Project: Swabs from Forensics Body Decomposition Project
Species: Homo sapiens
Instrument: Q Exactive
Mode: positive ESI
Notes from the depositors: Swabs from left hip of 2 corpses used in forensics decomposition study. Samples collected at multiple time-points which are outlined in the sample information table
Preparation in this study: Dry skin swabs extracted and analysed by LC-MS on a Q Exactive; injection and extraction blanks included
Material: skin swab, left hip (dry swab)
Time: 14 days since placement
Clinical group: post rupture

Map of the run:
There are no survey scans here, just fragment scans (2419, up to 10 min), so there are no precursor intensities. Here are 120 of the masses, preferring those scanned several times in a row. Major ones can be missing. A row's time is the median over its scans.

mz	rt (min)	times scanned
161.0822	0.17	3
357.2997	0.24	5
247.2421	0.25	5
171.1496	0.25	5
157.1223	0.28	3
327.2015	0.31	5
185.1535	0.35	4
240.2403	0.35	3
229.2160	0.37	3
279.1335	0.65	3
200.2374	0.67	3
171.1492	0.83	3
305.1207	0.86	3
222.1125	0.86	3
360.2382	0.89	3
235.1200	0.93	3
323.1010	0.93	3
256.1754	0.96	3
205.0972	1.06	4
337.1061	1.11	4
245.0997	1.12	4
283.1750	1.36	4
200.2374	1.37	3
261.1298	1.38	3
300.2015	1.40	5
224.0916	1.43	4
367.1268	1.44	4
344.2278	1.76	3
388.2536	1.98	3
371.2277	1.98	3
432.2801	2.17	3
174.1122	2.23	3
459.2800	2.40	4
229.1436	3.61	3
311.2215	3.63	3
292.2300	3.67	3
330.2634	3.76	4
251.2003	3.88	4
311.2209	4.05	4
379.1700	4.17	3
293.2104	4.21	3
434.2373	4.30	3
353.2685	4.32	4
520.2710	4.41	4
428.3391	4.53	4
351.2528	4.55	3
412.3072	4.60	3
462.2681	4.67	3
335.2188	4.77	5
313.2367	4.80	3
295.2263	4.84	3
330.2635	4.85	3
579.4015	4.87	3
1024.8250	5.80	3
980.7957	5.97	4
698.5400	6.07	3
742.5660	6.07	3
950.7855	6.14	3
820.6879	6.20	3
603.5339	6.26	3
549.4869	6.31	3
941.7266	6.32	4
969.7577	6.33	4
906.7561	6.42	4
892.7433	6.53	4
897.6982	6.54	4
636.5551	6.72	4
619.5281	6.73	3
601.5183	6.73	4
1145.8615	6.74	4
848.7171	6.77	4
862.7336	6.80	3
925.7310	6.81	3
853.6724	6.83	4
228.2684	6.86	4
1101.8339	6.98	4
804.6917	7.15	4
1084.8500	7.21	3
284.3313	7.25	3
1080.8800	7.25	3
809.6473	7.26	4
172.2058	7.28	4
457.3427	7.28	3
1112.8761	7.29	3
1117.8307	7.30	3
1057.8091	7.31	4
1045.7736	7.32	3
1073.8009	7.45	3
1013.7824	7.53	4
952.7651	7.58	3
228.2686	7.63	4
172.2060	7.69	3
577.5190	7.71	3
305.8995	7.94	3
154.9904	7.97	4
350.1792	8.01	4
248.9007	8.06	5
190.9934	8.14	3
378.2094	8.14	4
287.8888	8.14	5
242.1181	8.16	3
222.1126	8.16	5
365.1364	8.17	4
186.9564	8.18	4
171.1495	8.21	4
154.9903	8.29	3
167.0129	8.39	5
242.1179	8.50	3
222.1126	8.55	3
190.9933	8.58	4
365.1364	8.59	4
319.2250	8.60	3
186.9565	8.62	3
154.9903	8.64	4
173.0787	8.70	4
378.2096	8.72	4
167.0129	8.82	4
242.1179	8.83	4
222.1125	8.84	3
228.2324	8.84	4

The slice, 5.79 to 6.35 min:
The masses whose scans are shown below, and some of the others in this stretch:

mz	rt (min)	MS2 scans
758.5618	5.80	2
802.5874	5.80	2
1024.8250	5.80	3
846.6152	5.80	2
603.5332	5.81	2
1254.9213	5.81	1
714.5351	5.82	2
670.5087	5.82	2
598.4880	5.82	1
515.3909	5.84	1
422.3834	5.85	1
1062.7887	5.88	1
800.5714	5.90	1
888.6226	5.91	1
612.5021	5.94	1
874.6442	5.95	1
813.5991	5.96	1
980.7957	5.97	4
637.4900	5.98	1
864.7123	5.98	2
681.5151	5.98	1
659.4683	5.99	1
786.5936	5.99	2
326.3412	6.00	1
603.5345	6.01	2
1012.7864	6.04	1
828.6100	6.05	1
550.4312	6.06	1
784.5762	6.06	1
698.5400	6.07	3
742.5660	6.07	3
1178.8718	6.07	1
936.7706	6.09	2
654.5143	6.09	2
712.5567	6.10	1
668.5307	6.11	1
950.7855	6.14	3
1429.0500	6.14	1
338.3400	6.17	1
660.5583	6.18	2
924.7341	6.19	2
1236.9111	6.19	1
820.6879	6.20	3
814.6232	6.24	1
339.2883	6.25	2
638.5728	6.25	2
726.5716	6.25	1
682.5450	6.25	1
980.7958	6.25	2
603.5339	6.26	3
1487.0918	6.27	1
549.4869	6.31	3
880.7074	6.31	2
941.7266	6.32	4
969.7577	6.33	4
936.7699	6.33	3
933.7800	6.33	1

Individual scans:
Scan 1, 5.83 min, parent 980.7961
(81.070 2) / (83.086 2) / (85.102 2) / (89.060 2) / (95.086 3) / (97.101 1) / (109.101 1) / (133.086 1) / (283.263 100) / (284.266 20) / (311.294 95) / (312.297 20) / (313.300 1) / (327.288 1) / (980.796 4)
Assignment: [M+NH4]+ of C54H106O13; a weak lead is CCCCCCCCCCCCCCCCCC(=O)OCCOCCOCCOCCOCCOCCOCCOCCOCCOCCOC(=O)CCCCCCCCCCCCCCC or something close to it. Likely class: Glycerolipids.
Fragment ions:
283.263: C18H35O2+
311.294: C20H39O2+
980.796: C54H110NO13+ precursor

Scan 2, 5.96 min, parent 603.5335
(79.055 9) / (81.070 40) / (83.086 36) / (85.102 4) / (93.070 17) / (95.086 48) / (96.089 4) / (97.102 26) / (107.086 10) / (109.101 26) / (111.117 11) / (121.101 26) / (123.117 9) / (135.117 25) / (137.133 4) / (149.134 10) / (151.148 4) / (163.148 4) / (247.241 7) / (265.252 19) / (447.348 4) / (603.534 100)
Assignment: Likely formula C39H72O5 ([M+H-H2O]+, ion C39H71O4+). Likely class: Glycerolipids.
Fragment ions:
79.055: C6H7+
81.070: C6H9+
83.086: C6H11+
85.102: C6H13+
93.070: C7H9+
95.086: C7H11+
97.102: C7H13+
107.086: C8H11+
109.101: C8H13+
111.117: C8H15+
123.117: C9H15+
135.117: C10H15+
137.133: C10H17+
151.148: C11H19+
163.148: C12H19+
247.241: C18H31+
265.252: C18H33O+
447.348: C28H47O4+
603.534: C39H71O4+ precursor

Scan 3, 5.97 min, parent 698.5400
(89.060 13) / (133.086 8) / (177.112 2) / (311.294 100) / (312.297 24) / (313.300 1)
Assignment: [M+NH4]+ of C36H72O11; probably CCCCCCCCCCCCCCCCCC(=O)OCCOCCOCCOCCOCCOCCOCCOCCOCCO or a near isomer. Likely class: Fatty Acyls.
Fragment ions:
89.060: C4H9O2+
311.294: C20H39O2+

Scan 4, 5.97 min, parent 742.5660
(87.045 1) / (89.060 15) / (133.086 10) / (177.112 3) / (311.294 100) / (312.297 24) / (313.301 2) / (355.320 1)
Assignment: [M+NH4]+ of C38H76O12; a weak lead is CCCCCCCCCCCCCCCCCC(=O)OCCOCCOCCOCCOCCOCCOCCOCCOCCOCCO or something close to it. Likely class: Fatty Acyls.
Fragment ions:
89.060: C4H9O2+
311.294: C20H39O2+

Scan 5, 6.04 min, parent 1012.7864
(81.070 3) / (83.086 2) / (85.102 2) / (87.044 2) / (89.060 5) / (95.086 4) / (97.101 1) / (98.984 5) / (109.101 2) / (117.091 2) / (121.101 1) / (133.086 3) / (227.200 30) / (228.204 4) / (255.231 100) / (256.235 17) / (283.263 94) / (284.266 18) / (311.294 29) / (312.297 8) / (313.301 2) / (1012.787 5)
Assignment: [M+NH4]+ of C54H106O15; probably CCCCCCCCCCCCCCCCCC(=O)OCCOCCOCCOCCOCCOCCOCCOCCOCCOCCOCCOCCOC(=O)CCCCCCCCCCC or a near isomer. Likely class: Glycerolipids.
Fragment ions:
227.200: C14H27O2+
255.231: C16H31O2+
283.263: C18H35O2+
311.294: C20H39O2+
1012.787: C54H110NO15+ precursor

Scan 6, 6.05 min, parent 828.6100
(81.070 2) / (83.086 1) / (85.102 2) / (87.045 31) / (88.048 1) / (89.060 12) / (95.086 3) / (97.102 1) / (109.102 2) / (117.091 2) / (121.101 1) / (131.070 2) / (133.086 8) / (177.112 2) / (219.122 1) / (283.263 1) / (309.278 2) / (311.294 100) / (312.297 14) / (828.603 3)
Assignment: By mass alone: 89.060 C4H9O2+, 87.045 C4H7O2+.

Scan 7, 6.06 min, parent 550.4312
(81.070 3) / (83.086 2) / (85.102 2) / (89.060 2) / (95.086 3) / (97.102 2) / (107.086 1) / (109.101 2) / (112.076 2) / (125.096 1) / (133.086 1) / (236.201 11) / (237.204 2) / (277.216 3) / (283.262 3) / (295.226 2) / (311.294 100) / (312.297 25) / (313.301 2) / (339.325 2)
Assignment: Candidate ion formulas, none certain: C29H60NO8+ 0.41.

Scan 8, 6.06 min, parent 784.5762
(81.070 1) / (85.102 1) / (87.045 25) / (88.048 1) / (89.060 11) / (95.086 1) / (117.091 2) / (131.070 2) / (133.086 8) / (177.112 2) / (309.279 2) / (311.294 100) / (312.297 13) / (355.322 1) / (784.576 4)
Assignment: [M+NH4]+ of C40H78O13; a weak lead is CCCCCCCCCCCCCCCCCC(=O)OCCOCCOCCOCCOCCOCCOCCOCCOCCOCCOC(C)=O or something close to it.
Fragment ions:
87.045: C4H7O2+
89.060: C4H9O2+
311.294: C20H39O2+
784.576: C40H82NO13+ precursor
Chance of each structure for C40H78O13 [M+NH4]+:
CCCCCCCCCCCCCCCCCC(=O)OCCOCCOCCOCCOCCOCCOCCOCCOCCOCCOC(C)=O (0.39)
CCCCCCCCCCCCCCCCCC(=O)OCCOCCOCCOCCOCCOCCOCCOCCOCCOCCC(=O)OC (0.24)
not listed (0.37)

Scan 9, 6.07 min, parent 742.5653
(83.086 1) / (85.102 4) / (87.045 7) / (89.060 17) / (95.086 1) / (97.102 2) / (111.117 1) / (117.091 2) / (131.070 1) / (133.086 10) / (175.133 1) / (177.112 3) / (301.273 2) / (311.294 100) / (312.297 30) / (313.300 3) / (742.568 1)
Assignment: [M+NH4]+ of C38H76O12; a weak lead is CCCCCCCCCCCCCCCCCC(=O)OCCOCCOCCOCCOCCOCCOCCOCCOCCOCCO or something close to it. Likely class: Fatty Acyls.
Fragment ions:
85.102: C6H13+
87.045: C4H7O2+
89.060: C4H9O2+
311.294: C20H39O2+
742.568: C38H80NO12+ precursor

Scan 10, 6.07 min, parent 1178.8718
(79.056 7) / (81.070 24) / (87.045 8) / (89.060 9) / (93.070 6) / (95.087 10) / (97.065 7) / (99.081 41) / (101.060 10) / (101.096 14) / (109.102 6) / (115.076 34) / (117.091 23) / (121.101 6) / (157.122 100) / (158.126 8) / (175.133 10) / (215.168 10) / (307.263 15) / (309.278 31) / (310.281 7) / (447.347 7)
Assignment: By mass alone: 109.102 C8H13+, 101.096 C6H13O+, 101.060 C5H9O2+, 99.081 C6H11O+, 97.065 C6H9O+, 93.070 C7H9+, 89.060 C4H9O2+, 87.045 C4H7O2+, 81.070 C6H9+.

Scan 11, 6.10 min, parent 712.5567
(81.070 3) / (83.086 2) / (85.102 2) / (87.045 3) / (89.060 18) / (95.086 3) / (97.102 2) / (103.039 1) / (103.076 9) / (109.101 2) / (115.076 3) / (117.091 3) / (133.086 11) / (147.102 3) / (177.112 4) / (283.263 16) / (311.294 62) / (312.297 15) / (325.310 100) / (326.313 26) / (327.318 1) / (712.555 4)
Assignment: Likely formula C37H74O11 ([M+NH4]+, ion C37H78NO11+).
Fragment ions:
103.076: C5H11O2+
283.263: C18H35O2+
311.294: C20H39O2+
325.310: C21H41O2+
712.555: C37H78NO11+ precursor
Chance of each structure for C37H74O11 [M+NH4]+:
CCCCCCCCCCCCCCCCCC(=O)OCCOCCOCCOCCOCCOCCOCCOCCOCCOC (0.24)
CCCCCCCCCCCCCCCCCCC(=O)OCCOCCOCCOCCOCCOCCOCCOCCOCCO (0.05)
not listed (0.71)

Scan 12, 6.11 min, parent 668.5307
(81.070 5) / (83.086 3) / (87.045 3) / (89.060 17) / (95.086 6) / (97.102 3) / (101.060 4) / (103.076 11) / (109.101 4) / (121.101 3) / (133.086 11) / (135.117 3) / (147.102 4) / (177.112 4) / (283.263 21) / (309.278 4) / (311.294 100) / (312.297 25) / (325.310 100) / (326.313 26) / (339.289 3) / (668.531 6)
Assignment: By mass alone: 103.076 C5H11O2+, 95.086 C7H11+, 89.060 C4H9O2+. Often a marker: 89.060 (polyethylene glycol unit); isomers are possible. Candidate ion formulas, none certain: C35H74NO10+ 0.14.

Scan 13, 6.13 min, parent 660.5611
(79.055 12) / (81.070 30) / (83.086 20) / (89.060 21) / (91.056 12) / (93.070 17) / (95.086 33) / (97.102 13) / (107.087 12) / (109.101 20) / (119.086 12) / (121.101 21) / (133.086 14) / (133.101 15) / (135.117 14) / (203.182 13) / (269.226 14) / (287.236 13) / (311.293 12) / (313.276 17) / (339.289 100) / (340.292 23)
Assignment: By mass alone: 135.117 C10H15+, 119.086 C9H11+, 109.101 C8H13+, 97.102 C7H13+, 95.086 C7H11+, 93.070 C7H9+, 89.060 C4H9O2+, 83.086 C6H11+, 81.070 C6H9+, 79.055 C6H7+. Often a marker: 89.060 (polyethylene glycol unit); isomers are possible.

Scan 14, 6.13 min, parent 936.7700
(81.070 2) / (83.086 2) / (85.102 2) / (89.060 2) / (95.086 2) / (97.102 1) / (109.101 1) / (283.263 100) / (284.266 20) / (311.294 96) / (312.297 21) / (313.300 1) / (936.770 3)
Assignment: [M+NH4]+ of C52H102O12; probably CCCCCCCCCCCCCCCCCC(=O)OCCOCCOCCOCCOCCOCCOCCOCCOCCOC(=O)CCCCCCCCCCCCCCC or a near isomer. Likely class: Glycerolipids.
Fragment ions:
283.263: C18H35O2+
311.294: C20H39O2+
936.770: C52H106NO12+ precursor

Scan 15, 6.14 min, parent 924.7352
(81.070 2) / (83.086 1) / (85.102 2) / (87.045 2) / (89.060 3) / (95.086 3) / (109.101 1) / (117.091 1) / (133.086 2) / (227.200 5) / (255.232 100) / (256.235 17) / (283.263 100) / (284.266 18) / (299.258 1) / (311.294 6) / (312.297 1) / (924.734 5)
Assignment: Tentative composition C50H102NO13+.
Fragment ions:
227.200: C14H27O2+
255.232: C16H31O2+
283.263: C18H35O2+
311.294: C20H39O2+
924.734: C50H102NO13+ precursor
Chance of each structure for C50H98O13 [M+NH4]+:
CCCCCCCCCCCCCCCC(=O)OCCOCCOCCOCCOCCOCCOCCOCCOCCOCCOC(=O)CCCCCCCCCCCCC (in silico) (0.19)
not listed (0.81)

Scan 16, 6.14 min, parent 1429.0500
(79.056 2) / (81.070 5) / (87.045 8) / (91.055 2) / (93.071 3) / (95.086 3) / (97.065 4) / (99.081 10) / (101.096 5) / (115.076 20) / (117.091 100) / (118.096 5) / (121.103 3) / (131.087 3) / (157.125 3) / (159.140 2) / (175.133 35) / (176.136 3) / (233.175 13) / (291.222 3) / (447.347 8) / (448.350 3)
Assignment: [M+NH4]+ of C72H146O25; best candidate, uncertain: CC(O)COC(C)COC(C)COC(C)COC(C)COC(C)COC(C)COC(C)COC(C)COC(C)COC(C)COC(C)COC(C)COC(C)COC(C)COC(C)COC(C)COC(C)COC(C)COC(C)COC(C)COC(C)COC(C)COC(C)CO.
Fragment ions:
81.070: C6H9+
87.045: C4H7O2+
99.081: C6H11O+
101.096: C6H13O+
115.076: C6H11O2+
117.091: C6H13O2+
175.133: C9H19O3+
233.175: C12H25O4+
447.347: C28H47O4+
Chance of each structure for C72H146O25 [M+NH4]+:
CC(O)COC(C)COC(C)COC(C)COC(C)COC(C)COC(C)COC(C)COC(C)COC(C)COC(C)COC(C)COC(C)COC(C)COC(C)COC(C)COC(C)COC(C)COC(C)COC(C)COC(C)COC(C)COC(C)COC(C)CO (0.64)
not listed (0.36)

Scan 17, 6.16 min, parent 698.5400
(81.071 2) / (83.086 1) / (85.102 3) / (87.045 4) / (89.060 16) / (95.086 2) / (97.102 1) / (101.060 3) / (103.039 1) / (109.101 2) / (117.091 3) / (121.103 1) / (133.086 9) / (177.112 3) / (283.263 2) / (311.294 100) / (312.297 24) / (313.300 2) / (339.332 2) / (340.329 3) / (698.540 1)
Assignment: [M+NH4]+ of C36H72O11; probably CCCCCCCCCCCCCCCCCC(=O)OCCOCCOCCOCCOCCOCCOCCOCCOCCO or a near isomer. Likely class: Fatty Acyls.
Fragment ions:
89.060: C4H9O2+
311.294: C20H39O2+
698.540: C36H76NO11+ precursor

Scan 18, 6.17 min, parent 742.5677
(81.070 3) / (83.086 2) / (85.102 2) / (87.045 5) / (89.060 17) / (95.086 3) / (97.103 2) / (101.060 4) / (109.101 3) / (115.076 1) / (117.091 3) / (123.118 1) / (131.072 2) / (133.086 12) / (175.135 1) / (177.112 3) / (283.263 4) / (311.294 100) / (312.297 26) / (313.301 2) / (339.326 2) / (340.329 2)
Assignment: [M+NH4]+ of C38H76O12; a weak lead is CCCCCCCCCCCCCCCCCC(=O)OCCOCCOCCOCCOCCOCCOCCOCCOCCOCCO or something close to it. Likely class: Fatty Acyls.
Fragment ions:
87.045: C4H7O2+
89.060: C4H9O2+
101.060: C5H9O2+
311.294: C20H39O2+

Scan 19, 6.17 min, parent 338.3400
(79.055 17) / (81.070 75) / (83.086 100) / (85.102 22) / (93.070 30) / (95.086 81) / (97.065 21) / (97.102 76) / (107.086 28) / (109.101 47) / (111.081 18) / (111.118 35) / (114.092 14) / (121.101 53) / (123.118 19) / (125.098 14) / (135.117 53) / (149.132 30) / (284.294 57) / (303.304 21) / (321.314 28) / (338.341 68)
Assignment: Likely formula C22H43NO ([M+H]+, ion C22H44NO+). Likely class: Fatty Acyls.
Fragment ions:
79.055: C6H7+
81.070: C6H9+
83.086: C6H11+
85.102: C6H13+
93.070: C7H9+
95.086: C7H11+
97.065: C6H9O+
97.102: C7H13+
107.086: C8H11+
109.101: C8H13+
111.081: C7H11O+
114.092: C6H12NO+
135.117: C10H15+
149.132: C11H17+
284.294: C18H38NO+ (C4H6 lost)
303.304: C22H39+ (H2O + NH3 lost)
321.314: C22H41O+ (NH3 lost)
338.341: C22H44NO+ precursor

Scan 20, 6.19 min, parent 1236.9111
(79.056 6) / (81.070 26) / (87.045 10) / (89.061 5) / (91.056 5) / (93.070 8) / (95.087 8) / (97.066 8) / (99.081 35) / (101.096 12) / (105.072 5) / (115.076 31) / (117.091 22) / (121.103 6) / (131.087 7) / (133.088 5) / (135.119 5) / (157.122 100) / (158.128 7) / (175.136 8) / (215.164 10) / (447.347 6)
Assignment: By mass alone: 117.091 C6H13O2+, 101.096 C6H13O+, 99.081 C6H11O+, 93.070 C7H9+, 87.045 C4H7O2+, 81.070 C6H9+.

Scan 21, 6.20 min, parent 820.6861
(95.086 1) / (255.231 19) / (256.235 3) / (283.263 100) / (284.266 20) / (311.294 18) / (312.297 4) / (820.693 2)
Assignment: [M+NH4]+ of C46H90O10; a weak lead is CCCCCCCCCCCCCCCC(=O)OCCOCCOCCOCCOCCOCCOCCOC(=O)CCCCCCCCCCCCCCC or something close to it.
Fragment ions:
255.231: C16H31O2+
283.263: C18H35O2+
311.294: C20H39O2+
820.693: C46H94NO10+ precursor

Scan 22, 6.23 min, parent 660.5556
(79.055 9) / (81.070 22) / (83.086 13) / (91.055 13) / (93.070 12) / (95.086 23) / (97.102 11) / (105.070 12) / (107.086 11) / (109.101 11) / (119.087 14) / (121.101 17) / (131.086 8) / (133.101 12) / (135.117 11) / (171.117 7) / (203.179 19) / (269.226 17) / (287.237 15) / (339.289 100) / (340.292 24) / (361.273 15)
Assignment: Lipid: DG 18:1_20:4 (C41H70O5, [M+NH4]+).
Fragment ions:
79.055: C6H7+
81.070: C6H9+
83.086: C6H11+
91.055: C7H7+
93.070: C7H9+
95.086: C7H11+
97.102: C7H13+
105.070: C8H9+
107.086: C8H11+
109.101: C8H13+
131.086: C10H11+
135.117: C10H15+
171.117: C13H15+
203.179: C15H23+
269.226: C20H29+
287.237: C20H31O+
339.289: C21H39O3+
361.273: C23H37O3+

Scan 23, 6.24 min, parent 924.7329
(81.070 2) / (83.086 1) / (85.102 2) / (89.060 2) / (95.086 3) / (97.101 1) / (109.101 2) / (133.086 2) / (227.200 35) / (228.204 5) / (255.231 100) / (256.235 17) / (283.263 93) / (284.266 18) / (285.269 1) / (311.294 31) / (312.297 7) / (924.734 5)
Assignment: Tentative composition C50H102NO13+.
Fragment ions:
227.200: C14H27O2+
255.231: C16H31O2+
283.263: C18H35O2+
311.294: C20H39O2+
924.734: C50H102NO13+ precursor
Chance of each structure for C50H98O13 [M+NH4]+:
CCCCCCCCCCCCCCCC(=O)OCCOCCOCCOCCOCCOCCOCCOCCOCCOCCOC(=O)CCCCCCCCCCCCC (in silico) (0.19)
not listed (0.81)

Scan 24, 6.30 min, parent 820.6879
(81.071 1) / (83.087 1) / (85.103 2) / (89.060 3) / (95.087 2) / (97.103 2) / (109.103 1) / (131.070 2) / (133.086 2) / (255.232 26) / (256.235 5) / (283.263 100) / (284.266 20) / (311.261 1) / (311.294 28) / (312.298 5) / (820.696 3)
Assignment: [M+NH4]+ of C46H90O10; a weak lead is CCCCCCCCCCCCCCCC(=O)OCCOCCOCCOCCOCCOCCOCCOC(=O)CCCCCCCCCCCCCCC or something close to it.
Fragment ions:
255.232: C16H31O2+
283.263: C18H35O2+
311.294: C20H39O2+
820.696: C46H94NO10+ precursor

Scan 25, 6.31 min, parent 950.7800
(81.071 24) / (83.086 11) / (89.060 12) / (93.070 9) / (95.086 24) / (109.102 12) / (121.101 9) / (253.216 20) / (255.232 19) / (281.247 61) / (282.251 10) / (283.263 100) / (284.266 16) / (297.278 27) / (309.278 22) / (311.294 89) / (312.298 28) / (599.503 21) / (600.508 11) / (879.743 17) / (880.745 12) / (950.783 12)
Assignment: By mass alone: 109.102 C8H13+, 95.086 C7H11+, 93.070 C7H9+, 89.060 C4H9O2+, 83.086 C6H11+, 81.071 C6H9+.

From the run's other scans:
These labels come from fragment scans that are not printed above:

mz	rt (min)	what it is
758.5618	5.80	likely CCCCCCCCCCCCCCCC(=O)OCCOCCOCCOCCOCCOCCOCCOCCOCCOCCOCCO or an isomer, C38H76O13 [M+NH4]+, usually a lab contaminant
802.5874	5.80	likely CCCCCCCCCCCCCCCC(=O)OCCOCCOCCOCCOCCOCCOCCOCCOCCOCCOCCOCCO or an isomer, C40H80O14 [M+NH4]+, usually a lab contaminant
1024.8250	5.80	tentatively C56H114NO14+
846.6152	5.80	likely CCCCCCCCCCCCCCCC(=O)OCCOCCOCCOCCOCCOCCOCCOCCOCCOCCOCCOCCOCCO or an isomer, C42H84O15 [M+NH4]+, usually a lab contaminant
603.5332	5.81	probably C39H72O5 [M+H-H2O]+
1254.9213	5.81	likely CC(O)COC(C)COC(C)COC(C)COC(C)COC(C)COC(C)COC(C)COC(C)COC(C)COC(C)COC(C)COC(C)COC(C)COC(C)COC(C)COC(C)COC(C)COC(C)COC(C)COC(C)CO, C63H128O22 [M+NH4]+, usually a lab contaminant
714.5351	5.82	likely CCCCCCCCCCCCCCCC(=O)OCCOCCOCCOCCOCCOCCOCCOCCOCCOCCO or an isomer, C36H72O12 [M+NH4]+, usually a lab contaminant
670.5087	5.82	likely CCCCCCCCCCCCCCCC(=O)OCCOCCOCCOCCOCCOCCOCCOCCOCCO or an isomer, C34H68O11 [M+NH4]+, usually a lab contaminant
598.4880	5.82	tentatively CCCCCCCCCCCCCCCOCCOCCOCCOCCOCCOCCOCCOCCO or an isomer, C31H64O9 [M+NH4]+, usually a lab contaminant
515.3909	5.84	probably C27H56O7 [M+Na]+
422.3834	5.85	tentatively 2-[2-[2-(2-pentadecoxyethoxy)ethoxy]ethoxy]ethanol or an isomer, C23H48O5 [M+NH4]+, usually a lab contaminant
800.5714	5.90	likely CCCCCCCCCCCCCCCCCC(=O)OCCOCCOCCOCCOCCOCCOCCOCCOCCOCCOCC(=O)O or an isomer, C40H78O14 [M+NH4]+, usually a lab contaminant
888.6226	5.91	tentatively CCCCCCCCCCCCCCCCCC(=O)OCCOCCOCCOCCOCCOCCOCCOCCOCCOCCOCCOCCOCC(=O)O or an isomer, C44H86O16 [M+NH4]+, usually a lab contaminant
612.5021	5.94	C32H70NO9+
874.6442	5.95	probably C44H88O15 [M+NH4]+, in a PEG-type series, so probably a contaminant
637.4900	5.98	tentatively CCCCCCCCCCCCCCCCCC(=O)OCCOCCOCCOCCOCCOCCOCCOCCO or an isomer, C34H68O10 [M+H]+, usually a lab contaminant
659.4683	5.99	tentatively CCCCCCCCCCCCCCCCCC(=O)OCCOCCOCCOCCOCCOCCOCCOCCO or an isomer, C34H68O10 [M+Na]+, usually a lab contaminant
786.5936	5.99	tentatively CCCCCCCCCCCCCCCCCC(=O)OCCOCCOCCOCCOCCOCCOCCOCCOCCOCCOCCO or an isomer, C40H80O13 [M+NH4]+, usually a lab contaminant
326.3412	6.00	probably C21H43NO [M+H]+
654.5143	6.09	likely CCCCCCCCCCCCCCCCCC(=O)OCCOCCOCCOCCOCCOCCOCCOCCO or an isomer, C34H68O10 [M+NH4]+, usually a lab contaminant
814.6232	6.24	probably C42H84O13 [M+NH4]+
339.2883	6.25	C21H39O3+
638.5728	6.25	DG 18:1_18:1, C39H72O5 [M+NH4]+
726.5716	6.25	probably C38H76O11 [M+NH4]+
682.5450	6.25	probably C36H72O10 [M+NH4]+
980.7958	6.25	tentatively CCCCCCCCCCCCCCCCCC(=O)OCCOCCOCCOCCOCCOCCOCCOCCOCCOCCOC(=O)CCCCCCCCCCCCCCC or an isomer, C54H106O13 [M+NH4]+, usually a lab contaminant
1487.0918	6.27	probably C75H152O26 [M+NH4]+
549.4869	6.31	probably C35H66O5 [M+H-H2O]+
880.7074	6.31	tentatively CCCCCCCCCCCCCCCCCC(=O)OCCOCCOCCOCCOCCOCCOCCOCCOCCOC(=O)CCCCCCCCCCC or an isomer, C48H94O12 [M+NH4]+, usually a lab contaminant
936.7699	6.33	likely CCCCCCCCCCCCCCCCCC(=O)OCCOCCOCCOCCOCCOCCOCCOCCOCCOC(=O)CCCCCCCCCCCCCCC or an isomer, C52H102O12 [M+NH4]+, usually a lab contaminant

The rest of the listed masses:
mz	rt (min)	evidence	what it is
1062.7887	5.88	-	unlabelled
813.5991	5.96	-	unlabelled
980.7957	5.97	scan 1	tentatively CCCCCCCCCCCCCCCCCC(=O)OCCOCCOCCOCCOCCOCCOCCOCCOCCOCCOC(=O)CCCCCCCCCCCCCCC or an isomer, C54H106O13 [M+NH4]+, usually a lab contaminant
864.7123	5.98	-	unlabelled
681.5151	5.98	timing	probably [M+H]+ of the molecule that gives 698.5400 (C36H72O11), usually a lab contaminant
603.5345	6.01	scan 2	probably C39H72O5 [M+H-H2O]+
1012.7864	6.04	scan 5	likely CCCCCCCCCCCCCCCCCC(=O)OCCOCCOCCOCCOCCOCCOCCOCCOCCOCCOCCOCCOC(=O)CCCCCCCCCCC or an isomer, C54H106O15 [M+NH4]+, usually a lab contaminant
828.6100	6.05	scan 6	unlabelled
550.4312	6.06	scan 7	unlabelled
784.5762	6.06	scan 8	tentatively CCCCCCCCCCCCCCCCCC(=O)OCCOCCOCCOCCOCCOCCOCCOCCOCCOCCOC(C)=O or an isomer, C40H78O13 [M+NH4]+, usually a lab contaminant
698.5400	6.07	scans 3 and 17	likely CCCCCCCCCCCCCCCCCC(=O)OCCOCCOCCOCCOCCOCCOCCOCCOCCO or an isomer, C36H72O11 [M+NH4]+, usually a lab contaminant
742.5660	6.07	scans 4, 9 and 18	tentatively CCCCCCCCCCCCCCCCCC(=O)OCCOCCOCCOCCOCCOCCOCCOCCOCCOCCO or an isomer, C38H76O12 [M+NH4]+, usually a lab contaminant
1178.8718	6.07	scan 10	unlabelled
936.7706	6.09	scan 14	likely CCCCCCCCCCCCCCCCCC(=O)OCCOCCOCCOCCOCCOCCOCCOCCOCCOC(=O)CCCCCCCCCCCCCCC or an isomer, C52H102O12 [M+NH4]+, usually a lab contaminant
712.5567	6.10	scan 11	probably C37H74O11 [M+NH4]+
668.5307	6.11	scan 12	unlabelled
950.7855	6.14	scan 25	unlabelled
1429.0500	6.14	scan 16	tentatively CC(O)COC(C)COC(C)COC(C)COC(C)COC(C)COC(C)COC(C)COC(C)COC(C)COC(C)COC(C)COC(C)COC(C)COC(C)COC(C)COC(C)COC(C)COC(C)COC(C)COC(C)COC(C)COC(C)COC(C)CO, C72H146O25 [M+NH4]+, usually a lab contaminant
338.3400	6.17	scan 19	probably C22H43NO [M+H]+
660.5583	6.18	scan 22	DG 18:1_20:4, C41H70O5 [M+NH4]+
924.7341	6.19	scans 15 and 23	tentatively C50H102NO13+
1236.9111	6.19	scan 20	unlabelled
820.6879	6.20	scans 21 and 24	tentatively CCCCCCCCCCCCCCCC(=O)OCCOCCOCCOCCOCCOCCOCCOC(=O)CCCCCCCCCCCCCCC or an isomer, C46H90O10 [M+NH4]+, usually a lab contaminant
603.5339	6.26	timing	probably [M+H-H2O]+ of the molecule that gives 638.5728 (DG 18:1_18:1)
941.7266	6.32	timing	probably [M+Na]+ of the molecule that gives 936.7699 (C52H102O12), usually a lab contaminant
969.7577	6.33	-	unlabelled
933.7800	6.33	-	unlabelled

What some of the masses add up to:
- At 6.07 min, 2 masses probably come from one molecule, likely CCCCCCCCCCCCCCCCCC(=O)OCCOCCOCCOCCOCCOCCOCCOCCOCCO or an isomer (C36H72O11), usually a lab contaminant: 698.5400 [M+NH4]+ and 681.5151 [M+H]+.
- At 6.25 min, 2 masses probably come from one molecule, DG 18:1_18:1 (C39H72O5): 638.5728 [M+NH4]+ and 603.5339 [M+H-H2O]+.
- At 6.33 min, 2 masses probably come from one molecule, likely CCCCCCCCCCCCCCCCCC(=O)OCCOCCOCCOCCOCCOCCOCCOCCOCCOC(=O)CCCCCCCCCCCCCCC or an isomer (C52H102O12), usually a lab contaminant: 936.7699 [M+NH4]+ and 941.7266 [M+Na]+.